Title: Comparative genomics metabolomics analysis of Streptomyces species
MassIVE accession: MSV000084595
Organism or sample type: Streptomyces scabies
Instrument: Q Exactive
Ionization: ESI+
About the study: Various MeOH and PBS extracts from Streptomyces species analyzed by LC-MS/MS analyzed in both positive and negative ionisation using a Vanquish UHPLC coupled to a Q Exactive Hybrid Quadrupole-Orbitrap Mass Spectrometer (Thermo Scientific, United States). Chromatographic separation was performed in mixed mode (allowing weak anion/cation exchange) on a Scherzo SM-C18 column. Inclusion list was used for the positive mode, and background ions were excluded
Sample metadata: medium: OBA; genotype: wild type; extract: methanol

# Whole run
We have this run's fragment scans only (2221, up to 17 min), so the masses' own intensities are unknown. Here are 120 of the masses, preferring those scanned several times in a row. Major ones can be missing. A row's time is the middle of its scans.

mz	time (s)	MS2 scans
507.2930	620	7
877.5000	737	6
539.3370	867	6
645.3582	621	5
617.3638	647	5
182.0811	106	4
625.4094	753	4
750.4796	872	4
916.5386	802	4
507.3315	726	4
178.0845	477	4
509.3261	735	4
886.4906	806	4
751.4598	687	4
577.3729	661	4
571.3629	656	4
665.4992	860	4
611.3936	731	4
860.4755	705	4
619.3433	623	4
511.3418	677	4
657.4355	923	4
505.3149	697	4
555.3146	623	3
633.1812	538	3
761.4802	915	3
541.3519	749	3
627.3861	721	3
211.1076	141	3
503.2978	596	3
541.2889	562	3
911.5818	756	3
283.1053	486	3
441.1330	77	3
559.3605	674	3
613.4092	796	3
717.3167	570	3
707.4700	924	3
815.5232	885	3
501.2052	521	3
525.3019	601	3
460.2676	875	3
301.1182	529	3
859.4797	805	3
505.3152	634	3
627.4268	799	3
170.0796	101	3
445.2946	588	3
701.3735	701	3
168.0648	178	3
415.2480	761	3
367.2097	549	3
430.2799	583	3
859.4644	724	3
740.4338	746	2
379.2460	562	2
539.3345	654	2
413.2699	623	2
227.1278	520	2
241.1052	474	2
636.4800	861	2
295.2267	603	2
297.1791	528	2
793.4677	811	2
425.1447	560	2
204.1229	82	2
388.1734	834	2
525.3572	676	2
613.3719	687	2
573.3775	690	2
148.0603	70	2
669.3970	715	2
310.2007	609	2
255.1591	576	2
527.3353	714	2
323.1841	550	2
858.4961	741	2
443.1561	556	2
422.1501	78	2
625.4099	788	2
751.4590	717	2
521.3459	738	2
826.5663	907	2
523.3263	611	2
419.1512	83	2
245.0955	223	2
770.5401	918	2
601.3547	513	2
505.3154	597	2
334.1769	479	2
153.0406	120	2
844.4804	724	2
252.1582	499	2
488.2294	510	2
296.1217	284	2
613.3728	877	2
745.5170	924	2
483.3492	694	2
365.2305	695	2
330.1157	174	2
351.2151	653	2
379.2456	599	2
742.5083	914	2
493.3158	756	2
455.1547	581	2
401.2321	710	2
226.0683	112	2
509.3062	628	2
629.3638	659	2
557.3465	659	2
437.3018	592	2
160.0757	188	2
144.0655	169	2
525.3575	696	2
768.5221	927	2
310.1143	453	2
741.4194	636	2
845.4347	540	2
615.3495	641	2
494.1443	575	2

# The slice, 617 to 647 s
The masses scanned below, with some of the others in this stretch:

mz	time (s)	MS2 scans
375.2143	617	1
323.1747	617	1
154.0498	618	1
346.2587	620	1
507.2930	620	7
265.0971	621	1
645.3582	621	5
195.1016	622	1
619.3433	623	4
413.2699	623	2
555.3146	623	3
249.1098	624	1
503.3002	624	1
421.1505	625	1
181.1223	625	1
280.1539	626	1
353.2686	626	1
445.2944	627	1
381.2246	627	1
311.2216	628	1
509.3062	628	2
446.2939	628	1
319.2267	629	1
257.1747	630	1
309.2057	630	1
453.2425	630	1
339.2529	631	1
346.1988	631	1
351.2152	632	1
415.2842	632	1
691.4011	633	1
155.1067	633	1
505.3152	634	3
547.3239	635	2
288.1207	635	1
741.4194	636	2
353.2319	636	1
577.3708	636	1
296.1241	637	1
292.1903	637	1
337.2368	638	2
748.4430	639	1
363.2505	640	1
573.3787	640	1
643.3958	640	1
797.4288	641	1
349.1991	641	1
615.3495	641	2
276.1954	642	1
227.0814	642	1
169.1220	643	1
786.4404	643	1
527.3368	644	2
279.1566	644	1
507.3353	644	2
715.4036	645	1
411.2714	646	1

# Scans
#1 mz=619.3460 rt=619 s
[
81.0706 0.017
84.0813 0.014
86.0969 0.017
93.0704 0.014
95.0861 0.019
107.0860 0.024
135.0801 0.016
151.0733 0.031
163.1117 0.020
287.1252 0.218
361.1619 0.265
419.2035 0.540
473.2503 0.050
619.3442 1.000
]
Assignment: C32H52NaO10+; most likely C32H52O10 as [M+Na]+. No structure assigned.
Peak assignments:
- 619.3442 = C32H52NaO10+ (precursor)
- 419.2035 = C21H32NaO7+
- 361.1619 = C18H26NaO6+
- 287.1252 = C15H20NaO4+
- 151.0733 = C7H12NaO2+
- 107.0860 = C8H11+

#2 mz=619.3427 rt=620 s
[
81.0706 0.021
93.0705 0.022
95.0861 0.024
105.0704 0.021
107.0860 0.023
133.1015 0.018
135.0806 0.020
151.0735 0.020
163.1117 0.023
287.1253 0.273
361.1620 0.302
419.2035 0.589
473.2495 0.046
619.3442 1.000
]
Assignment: Ion formula probably C32H52NaO10+. A better scan would help confirm this.

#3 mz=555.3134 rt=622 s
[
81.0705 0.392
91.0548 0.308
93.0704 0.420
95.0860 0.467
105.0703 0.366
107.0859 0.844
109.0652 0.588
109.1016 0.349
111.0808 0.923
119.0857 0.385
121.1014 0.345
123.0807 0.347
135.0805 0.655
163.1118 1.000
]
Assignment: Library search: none. Tentative formulas, best first: C27H48NaO10+ 0.27. By mass alone: 163.1118 C11H15O+, 135.0805 C9H11O+, 123.0807 C8H11O+, 121.1014 C9H13+, 119.0857 C9H11+, 111.0808 C7H11O+, 109.1016 C8H13+, 109.0652 C7H9O+, 107.0859 C8H11+, 105.0703 C8H9+, 95.0860 C7H11+, 93.0704 C7H9+, 91.0548 C7H7+, 81.0705 C6H9+.

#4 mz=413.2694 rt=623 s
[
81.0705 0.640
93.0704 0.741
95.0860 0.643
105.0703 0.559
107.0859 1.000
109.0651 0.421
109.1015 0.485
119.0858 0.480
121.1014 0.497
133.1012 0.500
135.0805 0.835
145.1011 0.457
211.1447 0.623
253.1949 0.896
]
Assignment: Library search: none. No confident formula. By mass alone: 145.1011 C11H13+, 135.0805 C9H11O+, 133.1012 C10H13+, 121.1014 C9H13+, 119.0858 C9H11+, 109.1015 C8H13+, 109.0651 C7H9O+, 107.0859 C8H11+, 105.0703 C8H9+, 95.0860 C7H11+, 93.0704 C7H9+, 81.0705 C6H9+.

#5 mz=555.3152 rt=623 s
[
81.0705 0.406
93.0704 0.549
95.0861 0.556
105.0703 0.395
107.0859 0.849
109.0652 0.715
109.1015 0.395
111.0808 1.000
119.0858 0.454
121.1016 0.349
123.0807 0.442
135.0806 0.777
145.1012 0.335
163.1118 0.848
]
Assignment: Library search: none. Tentative formulas, best first: C29H47O10+ 0.45. By mass alone: 163.1118 C11H15O+, 145.1012 C11H13+, 135.0806 C9H11O+, 123.0807 C8H11O+, 121.1016 C9H13+, 119.0858 C9H11+, 111.0808 C7H11O+, 109.1015 C8H13+, 109.0652 C7H9O+, 107.0859 C8H11+, 105.0703 C8H9+, 95.0861 C7H11+, 93.0704 C7H9+, 81.0705 C6H9+.

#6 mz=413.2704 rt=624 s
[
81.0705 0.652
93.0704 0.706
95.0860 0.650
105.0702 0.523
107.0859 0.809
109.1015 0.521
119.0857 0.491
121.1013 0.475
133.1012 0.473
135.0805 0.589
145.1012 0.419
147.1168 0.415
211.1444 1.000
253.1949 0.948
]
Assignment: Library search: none. No confident formula. By mass alone: 147.1168 C11H15+, 145.1012 C11H13+, 135.0805 C9H11O+, 133.1012 C10H13+, 121.1013 C9H13+, 119.0857 C9H11+, 109.1015 C8H13+, 107.0859 C8H11+, 105.0702 C8H9+, 95.0860 C7H11+, 93.0704 C7H9+, 81.0705 C6H9+.

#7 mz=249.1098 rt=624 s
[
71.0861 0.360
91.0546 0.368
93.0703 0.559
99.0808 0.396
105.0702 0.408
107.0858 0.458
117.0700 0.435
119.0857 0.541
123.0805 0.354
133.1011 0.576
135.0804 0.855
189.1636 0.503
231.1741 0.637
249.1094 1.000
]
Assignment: Ion formula C12H18NaO4+; adduct and structure open. This ion alone may not settle the call.
Peak assignments:
- 249.1094 = C12H18NaO4+ (precursor)
- 135.0804 = C9H11O+
- 133.1011 = C10H13+
- 123.0805 = C8H11O+
- 119.0857 = C9H11+
- 117.0700 = C9H9+
- 107.0858 = C8H11+
- 105.0702 = C8H9+
- 99.0808 = C6H11O+
- 93.0703 = C7H9+
- 91.0546 = C7H7+
- 71.0861 = C5H11+

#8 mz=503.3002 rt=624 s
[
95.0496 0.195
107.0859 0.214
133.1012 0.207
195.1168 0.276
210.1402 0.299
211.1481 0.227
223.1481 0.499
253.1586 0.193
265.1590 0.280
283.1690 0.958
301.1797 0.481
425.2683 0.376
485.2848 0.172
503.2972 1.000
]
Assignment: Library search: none. Tentative formulas, best first: C29H43O7+ 0.86. Top candidate: [M+H]+ of C29H42O7. Assuming C29H43O7+: fragment formulas: 425.2683 C27H37O4+, 301.1797 C19H25O3+, 283.1690 C19H23O2+, 265.1590 C19H21O+, 253.1586 C18H21O+, 223.1481 C17H19+, 211.1481 C16H19+, 195.1168 C15H15+, 133.1012 C10H13+, 107.0859 C8H11+, 95.0496 C6H7O+.

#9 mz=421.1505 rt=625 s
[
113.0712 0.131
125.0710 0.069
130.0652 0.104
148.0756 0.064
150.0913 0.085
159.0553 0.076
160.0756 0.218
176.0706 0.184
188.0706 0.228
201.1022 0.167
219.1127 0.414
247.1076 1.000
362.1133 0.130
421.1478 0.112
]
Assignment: C22H21N4O5+; most likely C22H20N4O5 as [M+H]+. No structure assigned. Class: Carboxylic acids and derivatives.
Peak assignments:
- 421.1478 = C22H21N4O5+ (precursor)
- 362.1133 = C20H16N3O4+ (loss of C2H5NO)
- 247.1076 = C13H15N2O3+
- 219.1127 = C12H15N2O2+
- 201.1022 = C12H13N2O+
- 188.0706 = C11H10NO2+
- 176.0706 = C10H10NO2+
- 160.0756 = C10H10NO+
- 159.0553 = C9H7N2O+
- 150.0913 = C9H12NO+
- 148.0756 = C9H10NO+
- 130.0652 = C9H8N+
- 125.0710 = C6H9N2O+
- 113.0712 = C5H9N2O+
Ranked candidates:
- CN1C(=O)C(Cc2c[nH]c3cccc([N+](=O)[O-])c23)N(C)C(=O)C1=Cc1cccc(O)c1 as [M+H]+ (in silico) (0.19)
- Thaxtomin A, CN1C(=O)C(O)(Cc2cccc(O)c2)N(C)C(=O)C1Cc1c[nH]c2cccc([N+](=O)[O-])c12 as [M+H-H2O]+ (0.06)
- other (0.75)

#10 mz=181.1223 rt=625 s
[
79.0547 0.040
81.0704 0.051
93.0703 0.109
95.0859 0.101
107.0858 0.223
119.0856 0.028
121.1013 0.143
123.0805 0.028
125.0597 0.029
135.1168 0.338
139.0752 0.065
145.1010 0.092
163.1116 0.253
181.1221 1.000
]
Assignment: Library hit: Dihydroactinidiolide; C11H16O2; [M+H]+; CC1(C)CCCC2(C)OC(=O)C=C12. Compound class: Benzofurans.
Peak assignments:
- 181.1221 = C11H17O2+ (precursor)
- 163.1116 = C11H15O+ (loss of H2O)
- 145.1010 = C11H13+ (loss of 2 H2O)
- 139.0752 = C8H11O2+ (loss of C3H6)
- 135.1168 = C10H15+ (loss of CH2O2)
- 125.0597 = C7H9O2+ (loss of C4H8)
- 123.0805 = C8H11O+ (loss of C3H6O)
- 121.1013 = C9H13+ (loss of C2H4O2)
- 119.0856 = C9H11+ (loss of C2H6O2)
- 107.0858 = C8H11+ (loss of C3H6O2)
- 95.0859 = C7H11+ (loss of C4H6O2)
- 93.0703 = C7H9+ (loss of C4H8O2)
- 81.0704 = C6H9+
- 79.0547 = C6H7+

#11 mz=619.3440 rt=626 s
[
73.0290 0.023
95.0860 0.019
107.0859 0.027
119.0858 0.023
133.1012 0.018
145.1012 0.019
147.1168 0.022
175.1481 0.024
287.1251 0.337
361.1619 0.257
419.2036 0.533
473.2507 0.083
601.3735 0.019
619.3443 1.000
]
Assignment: C32H52NaO10+; most likely C32H52O10 as [M+Na]+. No structure assigned.
Peak assignments:
- 619.3443 = C32H52NaO10+ (precursor)
- 473.2507 = C25H38NaO7+
- 419.2036 = C21H32NaO7+
- 361.1619 = C18H26NaO6+
- 287.1251 = C15H20NaO4+
- 175.1481 = C13H19+
- 147.1168 = C11H15+
- 119.0858 = C9H11+
- 107.0859 = C8H11+
- 73.0290 = C3H5O2+

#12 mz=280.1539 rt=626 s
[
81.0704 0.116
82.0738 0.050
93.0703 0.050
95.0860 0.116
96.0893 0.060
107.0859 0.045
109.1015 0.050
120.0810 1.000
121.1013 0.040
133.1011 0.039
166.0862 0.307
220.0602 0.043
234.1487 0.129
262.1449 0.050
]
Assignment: Ion formula C15H22NO4+; adduct and structure open. Class: Carboxylic acids and derivatives.
Peak assignments:
- 262.1449 = C15H20NO3+ (loss of H2O)
- 234.1487 = C14H20NO2+ (loss of CH2O2)
- 166.0862 = C9H12NO2+
- 120.0810 = C8H10N+
- 109.1015 = C8H13+
- 107.0859 = C8H11+
- 95.0860 = C7H11+
- 93.0703 = C7H9+
- 81.0704 = C6H9+

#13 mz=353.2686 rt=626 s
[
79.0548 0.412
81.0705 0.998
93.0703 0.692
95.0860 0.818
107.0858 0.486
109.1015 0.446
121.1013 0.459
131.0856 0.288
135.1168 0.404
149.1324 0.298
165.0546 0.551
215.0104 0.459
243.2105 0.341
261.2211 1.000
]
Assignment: Lipid MG 18:3 (C21H36O4, [M+H]+); chains and positions are not fixed.
Peak assignments:
- 261.2211 = C18H29O+ (loss of C3H8O3)
- 243.2105 = C18H27+
- 165.0546 = C9H9O3+
- 149.1324 = C11H17+
- 135.1168 = C10H15+
- 131.0856 = C10H11+
- 121.1013 = C9H13+
- 109.1015 = C8H13+
- 107.0858 = C8H11+
- 95.0860 = C7H11+
- 93.0703 = C7H9+
- 81.0705 = C6H9+
- 79.0548 = C6H7+

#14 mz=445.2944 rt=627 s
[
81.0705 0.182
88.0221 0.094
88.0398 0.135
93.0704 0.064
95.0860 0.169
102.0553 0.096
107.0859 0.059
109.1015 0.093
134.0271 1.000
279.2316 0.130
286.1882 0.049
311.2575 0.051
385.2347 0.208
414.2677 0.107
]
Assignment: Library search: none. No confident formula. By mass alone: 109.1015 C8H13+, 107.0859 C8H11+, 102.0553 C4H8NO2+, 95.0860 C7H11+, 93.0704 C7H9+, 88.0398 C3H6NO2+, 81.0705 C6H9+.

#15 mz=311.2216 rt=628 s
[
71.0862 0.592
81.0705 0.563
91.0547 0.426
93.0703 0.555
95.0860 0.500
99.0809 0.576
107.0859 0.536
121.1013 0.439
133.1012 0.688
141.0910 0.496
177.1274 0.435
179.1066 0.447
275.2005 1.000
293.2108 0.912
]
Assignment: Ion formula C18H31O4+; adduct and structure open.
Peak assignments:
- 293.2108 = C18H29O3+ (loss of H2O)
- 275.2005 = C18H27O2+ (loss of 2 H2O)
- 179.1066 = C11H15O2+
- 177.1274 = C12H17O+
- 141.0910 = C8H13O2+
- 133.1012 = C10H13+
- 121.1013 = C9H13+
- 107.0859 = C8H11+
- 99.0809 = C6H11O+
- 95.0860 = C7H11+
- 93.0703 = C7H9+
- 91.0547 = C7H7+
- 81.0705 = C6H9+
- 71.0862 = C5H11+

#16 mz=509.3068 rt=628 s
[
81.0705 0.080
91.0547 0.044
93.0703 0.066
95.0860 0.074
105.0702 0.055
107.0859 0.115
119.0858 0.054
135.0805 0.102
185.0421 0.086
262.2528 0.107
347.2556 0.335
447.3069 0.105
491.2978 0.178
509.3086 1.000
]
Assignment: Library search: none. Tentative formulas, best first: C23H45N2O10+ 0.79. Top candidate: [M+H]+ of C23H44N2O10. Assuming C23H45N2O10+: assigned product ions: 491.2978 C23H43N2O9+, 447.3069 C22H43N2O7+, 347.2556 C17H35N2O5+, 262.2528 C18H32N+, 135.0805 C9H11O+, 119.0858 C9H11+, 107.0859 C8H11+, 105.0702 C8H9+, 95.0860 C7H11+, 93.0703 C7H9+, 91.0547 C7H7+, 81.0705 C6H9+. Mass differences fit H2O to 491.2978, C6H10O5 to 347.2556.

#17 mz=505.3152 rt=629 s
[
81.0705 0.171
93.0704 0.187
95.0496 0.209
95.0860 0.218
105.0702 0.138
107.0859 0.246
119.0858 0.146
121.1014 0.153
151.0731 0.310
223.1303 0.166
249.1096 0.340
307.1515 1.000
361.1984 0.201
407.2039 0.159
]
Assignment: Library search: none. No confident formula. By mass alone: 121.1014 C9H13+, 119.0858 C9H11+, 107.0859 C8H11+, 105.0702 C8H9+, 95.0860 C7H11+, 95.0496 C6H7O+, 93.0704 C7H9+.

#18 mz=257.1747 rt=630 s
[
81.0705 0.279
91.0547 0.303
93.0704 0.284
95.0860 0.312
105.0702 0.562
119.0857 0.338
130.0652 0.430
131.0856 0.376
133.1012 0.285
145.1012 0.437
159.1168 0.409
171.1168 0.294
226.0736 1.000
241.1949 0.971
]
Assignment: Ion formula probably C14H25O4+.
Peak assignments:
- 171.1168 = C13H15+
- 159.1168 = C12H15+
- 145.1012 = C11H13+
- 133.1012 = C10H13+
- 131.0856 = C10H11+
- 119.0857 = C9H11+
- 105.0702 = C8H9+
- 95.0860 = C7H11+
- 93.0704 = C7H9+
- 91.0547 = C7H7+
- 81.0705 = C6H9+

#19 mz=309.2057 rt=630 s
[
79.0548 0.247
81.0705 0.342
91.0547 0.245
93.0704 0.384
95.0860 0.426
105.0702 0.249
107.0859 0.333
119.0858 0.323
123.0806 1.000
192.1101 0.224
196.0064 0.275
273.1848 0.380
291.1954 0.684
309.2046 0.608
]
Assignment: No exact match. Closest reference: FA 18:2;O3 ([M+H-2H2O]+ 293.2111), shifted by +15.9949 (+O). That gives C18H29O4+. The formula is firmer than the structure.
Peak assignments:
- 309.2046 = C18H29O4+ (precursor)
- 291.1954 = C18H27O3+ (loss of H2O)
- 273.1848 = C18H25O2+ (loss of 2 H2O)
- 123.0806 = C8H11O+
- 119.0858 = C9H11+
- 107.0859 = C8H11+
- 105.0702 = C8H9+
- 95.0860 = C7H11+
- 93.0704 = C7H9+
- 91.0547 = C7H7+
- 81.0705 = C6H9+
- 79.0548 = C6H7+

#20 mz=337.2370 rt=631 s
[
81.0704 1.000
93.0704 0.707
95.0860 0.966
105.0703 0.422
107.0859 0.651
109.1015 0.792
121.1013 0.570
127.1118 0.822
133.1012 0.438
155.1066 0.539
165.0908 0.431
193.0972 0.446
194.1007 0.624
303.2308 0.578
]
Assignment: Ion formula C20H33O4+; adduct and structure open.
Peak assignments:
- 165.0908 = C10H13O2+
- 155.1066 = C9H15O2+
- 133.1012 = C10H13+
- 127.1118 = C8H15O+
- 121.1013 = C9H13+
- 109.1015 = C8H13+
- 107.0859 = C8H11+
- 105.0703 = C8H9+
- 95.0860 = C7H11+
- 93.0704 = C7H9+
- 81.0704 = C6H9+

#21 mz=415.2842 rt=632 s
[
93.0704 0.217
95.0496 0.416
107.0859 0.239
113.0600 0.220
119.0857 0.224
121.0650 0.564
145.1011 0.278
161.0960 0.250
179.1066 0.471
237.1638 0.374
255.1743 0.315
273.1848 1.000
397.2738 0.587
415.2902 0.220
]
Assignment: Ion formula C26H39O4+; adduct and structure open.
Peak assignments:
- 397.2738 = C26H37O3+ (loss of H2O)
- 273.1848 = C18H25O2+
- 255.1743 = C18H23O+
- 237.1638 = C18H21+
- 179.1066 = C11H15O2+
- 161.0960 = C11H13O+
- 145.1011 = C11H13+
- 121.0650 = C8H9O+
- 119.0857 = C9H11+
- 113.0600 = C6H9O2+
- 107.0859 = C8H11+
- 95.0496 = C6H7O+
- 93.0704 = C7H9+

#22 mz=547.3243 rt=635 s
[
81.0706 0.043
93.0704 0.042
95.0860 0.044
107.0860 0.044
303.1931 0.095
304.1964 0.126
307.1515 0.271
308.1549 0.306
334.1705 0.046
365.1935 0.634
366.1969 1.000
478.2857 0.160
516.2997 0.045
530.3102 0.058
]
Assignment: Ion formula probably C29H48NaO8+. This ion alone may not settle the call. Much of the strong signal is not assigned to this ion.

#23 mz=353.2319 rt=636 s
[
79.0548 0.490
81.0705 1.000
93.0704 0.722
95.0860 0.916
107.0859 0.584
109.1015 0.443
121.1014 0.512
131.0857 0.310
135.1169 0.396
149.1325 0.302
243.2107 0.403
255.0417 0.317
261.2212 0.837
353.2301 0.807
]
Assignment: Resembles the [M+H]+ spectrum of Protolichesterinic acid (C=C1C(=O)OC(CCCCCCCCCCCCC)C1C(=O)O, m/z 325.2373); the precursor differs by +CO. Likely C20H32O5, observed as [M+H]+. The link is tentative.
Peak assignments:
- 353.2301 = C20H33O5+ (precursor)
- 261.2212 = C18H29O+ (loss of C2H4O4)
- 243.2107 = C18H27+
- 149.1325 = C11H17+
- 135.1169 = C10H15+
- 131.0857 = C10H11+
- 121.1014 = C9H13+
- 109.1015 = C8H13+
- 107.0859 = C8H11+
- 95.0860 = C7H11+
- 93.0704 = C7H9+
- 81.0705 = C6H9+
- 79.0548 = C6H7+

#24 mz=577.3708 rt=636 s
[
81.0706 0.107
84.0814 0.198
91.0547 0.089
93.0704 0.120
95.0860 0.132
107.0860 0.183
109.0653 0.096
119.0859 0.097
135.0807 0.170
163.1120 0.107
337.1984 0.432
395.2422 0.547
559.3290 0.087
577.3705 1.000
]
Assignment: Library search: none. No confident formula. By mass alone: 163.1120 C11H15O+, 135.0807 C9H11O+, 119.0859 C9H11+, 109.0653 C7H9O+, 107.0860 C8H11+, 95.0860 C7H11+, 93.0704 C7H9+, 91.0547 C7H7+.

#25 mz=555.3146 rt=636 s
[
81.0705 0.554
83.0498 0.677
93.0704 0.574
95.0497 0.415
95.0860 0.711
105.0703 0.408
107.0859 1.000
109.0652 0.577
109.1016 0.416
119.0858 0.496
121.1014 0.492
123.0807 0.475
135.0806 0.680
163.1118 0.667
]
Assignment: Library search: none. Tentative formulas, best first: C29H47O10+ 0.20. By mass alone: 163.1118 C11H15O+, 135.0806 C9H11O+, 123.0807 C8H11O+, 121.1014 C9H13+, 119.0858 C9H11+, 109.1016 C8H13+, 109.0652 C7H9O+, 107.0859 C8H11+, 105.0703 C8H9+, 95.0860 C7H11+, 95.0497 C6H7O+, 93.0704 C7H9+, 81.0705 C6H9+.

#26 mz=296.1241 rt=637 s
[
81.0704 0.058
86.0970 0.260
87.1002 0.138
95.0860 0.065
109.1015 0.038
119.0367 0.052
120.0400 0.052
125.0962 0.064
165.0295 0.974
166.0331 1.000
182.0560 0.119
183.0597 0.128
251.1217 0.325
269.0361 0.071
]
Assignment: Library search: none. No confident formula. By mass alone: 165.0295 C7H5N2O3+, 125.0962 C8H13O+, 95.0860 C7H11+, 86.0970 C5H12N+, 81.0704 C6H9+.

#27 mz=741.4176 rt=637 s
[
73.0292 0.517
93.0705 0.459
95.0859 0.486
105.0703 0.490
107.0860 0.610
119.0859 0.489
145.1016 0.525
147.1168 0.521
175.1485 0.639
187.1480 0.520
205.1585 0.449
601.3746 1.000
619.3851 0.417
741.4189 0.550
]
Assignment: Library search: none. Tentative formulas, best first: C40H62NaO11+ 0.10. By mass alone: 147.1168 C11H15+, 145.1016 C11H13+, 119.0859 C9H11+, 107.0860 C8H11+, 105.0703 C8H9+, 95.0859 C7H11+, 93.0705 C7H9+.

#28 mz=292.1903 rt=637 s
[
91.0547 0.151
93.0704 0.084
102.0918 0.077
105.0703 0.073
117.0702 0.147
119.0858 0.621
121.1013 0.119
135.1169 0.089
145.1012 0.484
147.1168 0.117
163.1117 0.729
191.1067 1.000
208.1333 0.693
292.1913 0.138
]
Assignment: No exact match. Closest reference: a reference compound, CCC1CC2C(=O)CCC2C(C(=O)N=C(C(=O)O)C(C)CC)C1 ([M+H]+ 322.2013), shifted by -30.0106 (-CH2O). That gives C17H25NO3 ([M+H]+). The scaffold is a hypothesis.
Peak assignments:
- 292.1913 = C17H26NO3+ (precursor)
- 191.1067 = C12H15O2+
- 163.1117 = C11H15O+
- 147.1168 = C11H15+
- 145.1012 = C11H13+
- 135.1169 = C10H15+
- 121.1013 = C9H13+
- 119.0858 = C9H11+
- 117.0702 = C9H9+
- 105.0703 = C8H9+
- 102.0918 = C5H12NO+
- 93.0704 = C7H9+
- 91.0547 = C7H7+

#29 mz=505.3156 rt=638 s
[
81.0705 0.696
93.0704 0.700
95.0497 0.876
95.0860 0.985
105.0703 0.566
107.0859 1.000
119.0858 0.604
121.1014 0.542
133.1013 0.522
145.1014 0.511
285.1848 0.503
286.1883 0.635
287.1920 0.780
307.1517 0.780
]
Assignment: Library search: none. Tentative formulas, best first: C29H45O7+ 0.69. Top candidate: [M+H]+ of C29H44O7. Assuming C29H45O7+: assigned product ions: 285.1848 C19H25O2+, 145.1014 C11H13+, 133.1013 C10H13+, 121.1014 C9H13+, 119.0858 C9H11+, 107.0859 C8H11+, 105.0703 C8H9+, 95.0860 C7H11+, 95.0497 C6H7O+, 93.0704 C7H9+, 81.0705 C6H9+.

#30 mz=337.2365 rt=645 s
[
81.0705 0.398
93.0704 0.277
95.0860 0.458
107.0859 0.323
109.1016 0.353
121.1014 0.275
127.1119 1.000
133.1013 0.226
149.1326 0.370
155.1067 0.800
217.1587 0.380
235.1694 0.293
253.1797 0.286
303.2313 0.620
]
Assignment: Ion formula C20H33O4+; adduct and structure open.
Peak assignments:
- 253.1797 = C15H25O3+ (loss of C5H8O)
- 235.1694 = C15H23O2+
- 217.1587 = C15H21O+
- 155.1067 = C9H15O2+
- 149.1326 = C11H17+
- 133.1013 = C10H13+
- 127.1119 = C8H15O+
- 121.1014 = C9H13+
- 109.1016 = C8H13+
- 107.0859 = C8H11+
- 95.0860 = C7H11+
- 93.0704 = C7H9+
- 81.0705 = C6H9+

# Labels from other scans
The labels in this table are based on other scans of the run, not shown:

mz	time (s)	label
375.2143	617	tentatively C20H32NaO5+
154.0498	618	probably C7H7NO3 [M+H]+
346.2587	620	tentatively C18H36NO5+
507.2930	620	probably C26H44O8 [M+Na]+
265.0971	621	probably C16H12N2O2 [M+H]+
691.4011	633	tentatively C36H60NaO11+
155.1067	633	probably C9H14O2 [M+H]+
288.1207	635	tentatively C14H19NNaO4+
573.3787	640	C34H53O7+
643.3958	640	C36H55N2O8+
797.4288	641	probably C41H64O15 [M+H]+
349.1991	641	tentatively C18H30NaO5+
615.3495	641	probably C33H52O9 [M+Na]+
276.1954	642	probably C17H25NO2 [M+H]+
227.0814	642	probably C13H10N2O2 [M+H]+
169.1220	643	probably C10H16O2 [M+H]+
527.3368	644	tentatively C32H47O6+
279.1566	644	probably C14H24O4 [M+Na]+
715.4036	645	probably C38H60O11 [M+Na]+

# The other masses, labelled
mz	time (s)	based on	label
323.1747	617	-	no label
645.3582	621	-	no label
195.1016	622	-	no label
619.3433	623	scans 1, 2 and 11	probably C32H52O10 [M+Na]+
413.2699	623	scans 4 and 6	no label
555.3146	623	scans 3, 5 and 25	no label
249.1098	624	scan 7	probably C12H18NaO4+
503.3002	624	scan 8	no label
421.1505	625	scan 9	probably C22H20N4O5 [M+H]+
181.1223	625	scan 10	putatively Dihydroactinidiolide, C11H16O2 [M+H]+
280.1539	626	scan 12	C15H22NO4+
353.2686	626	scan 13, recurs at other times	MG 18:3, C21H36O4 [M+H]+ (perhaps background, or a peak's tail)
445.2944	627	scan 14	no label
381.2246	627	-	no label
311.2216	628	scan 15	C18H31O4+
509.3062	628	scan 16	no label
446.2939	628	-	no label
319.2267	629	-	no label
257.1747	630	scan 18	tentatively C14H25O4+
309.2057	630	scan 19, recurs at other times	C18H29O4+ (perhaps background, or a peak's tail)
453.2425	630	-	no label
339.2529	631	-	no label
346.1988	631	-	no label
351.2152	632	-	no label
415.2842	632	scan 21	C26H39O4+
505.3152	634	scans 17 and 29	no label
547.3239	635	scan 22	tentatively C29H48NaO8+ (the spectrum may be mixed)
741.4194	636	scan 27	no label
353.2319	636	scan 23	probably C20H32O5 [M+H]+
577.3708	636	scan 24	no label
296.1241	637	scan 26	no label
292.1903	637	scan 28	probably C17H25NO3 [M+H]+
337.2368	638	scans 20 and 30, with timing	probably [2M+H]+ of the molecule that gives 169.1220 (C10H16O2)
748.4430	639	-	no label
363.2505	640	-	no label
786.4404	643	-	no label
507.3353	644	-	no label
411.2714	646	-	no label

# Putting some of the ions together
- At 643 s, 2 masses probably come from one molecule, C10H16O2: 169.1220 [M+H]+ and 337.2368 [2M+H]+.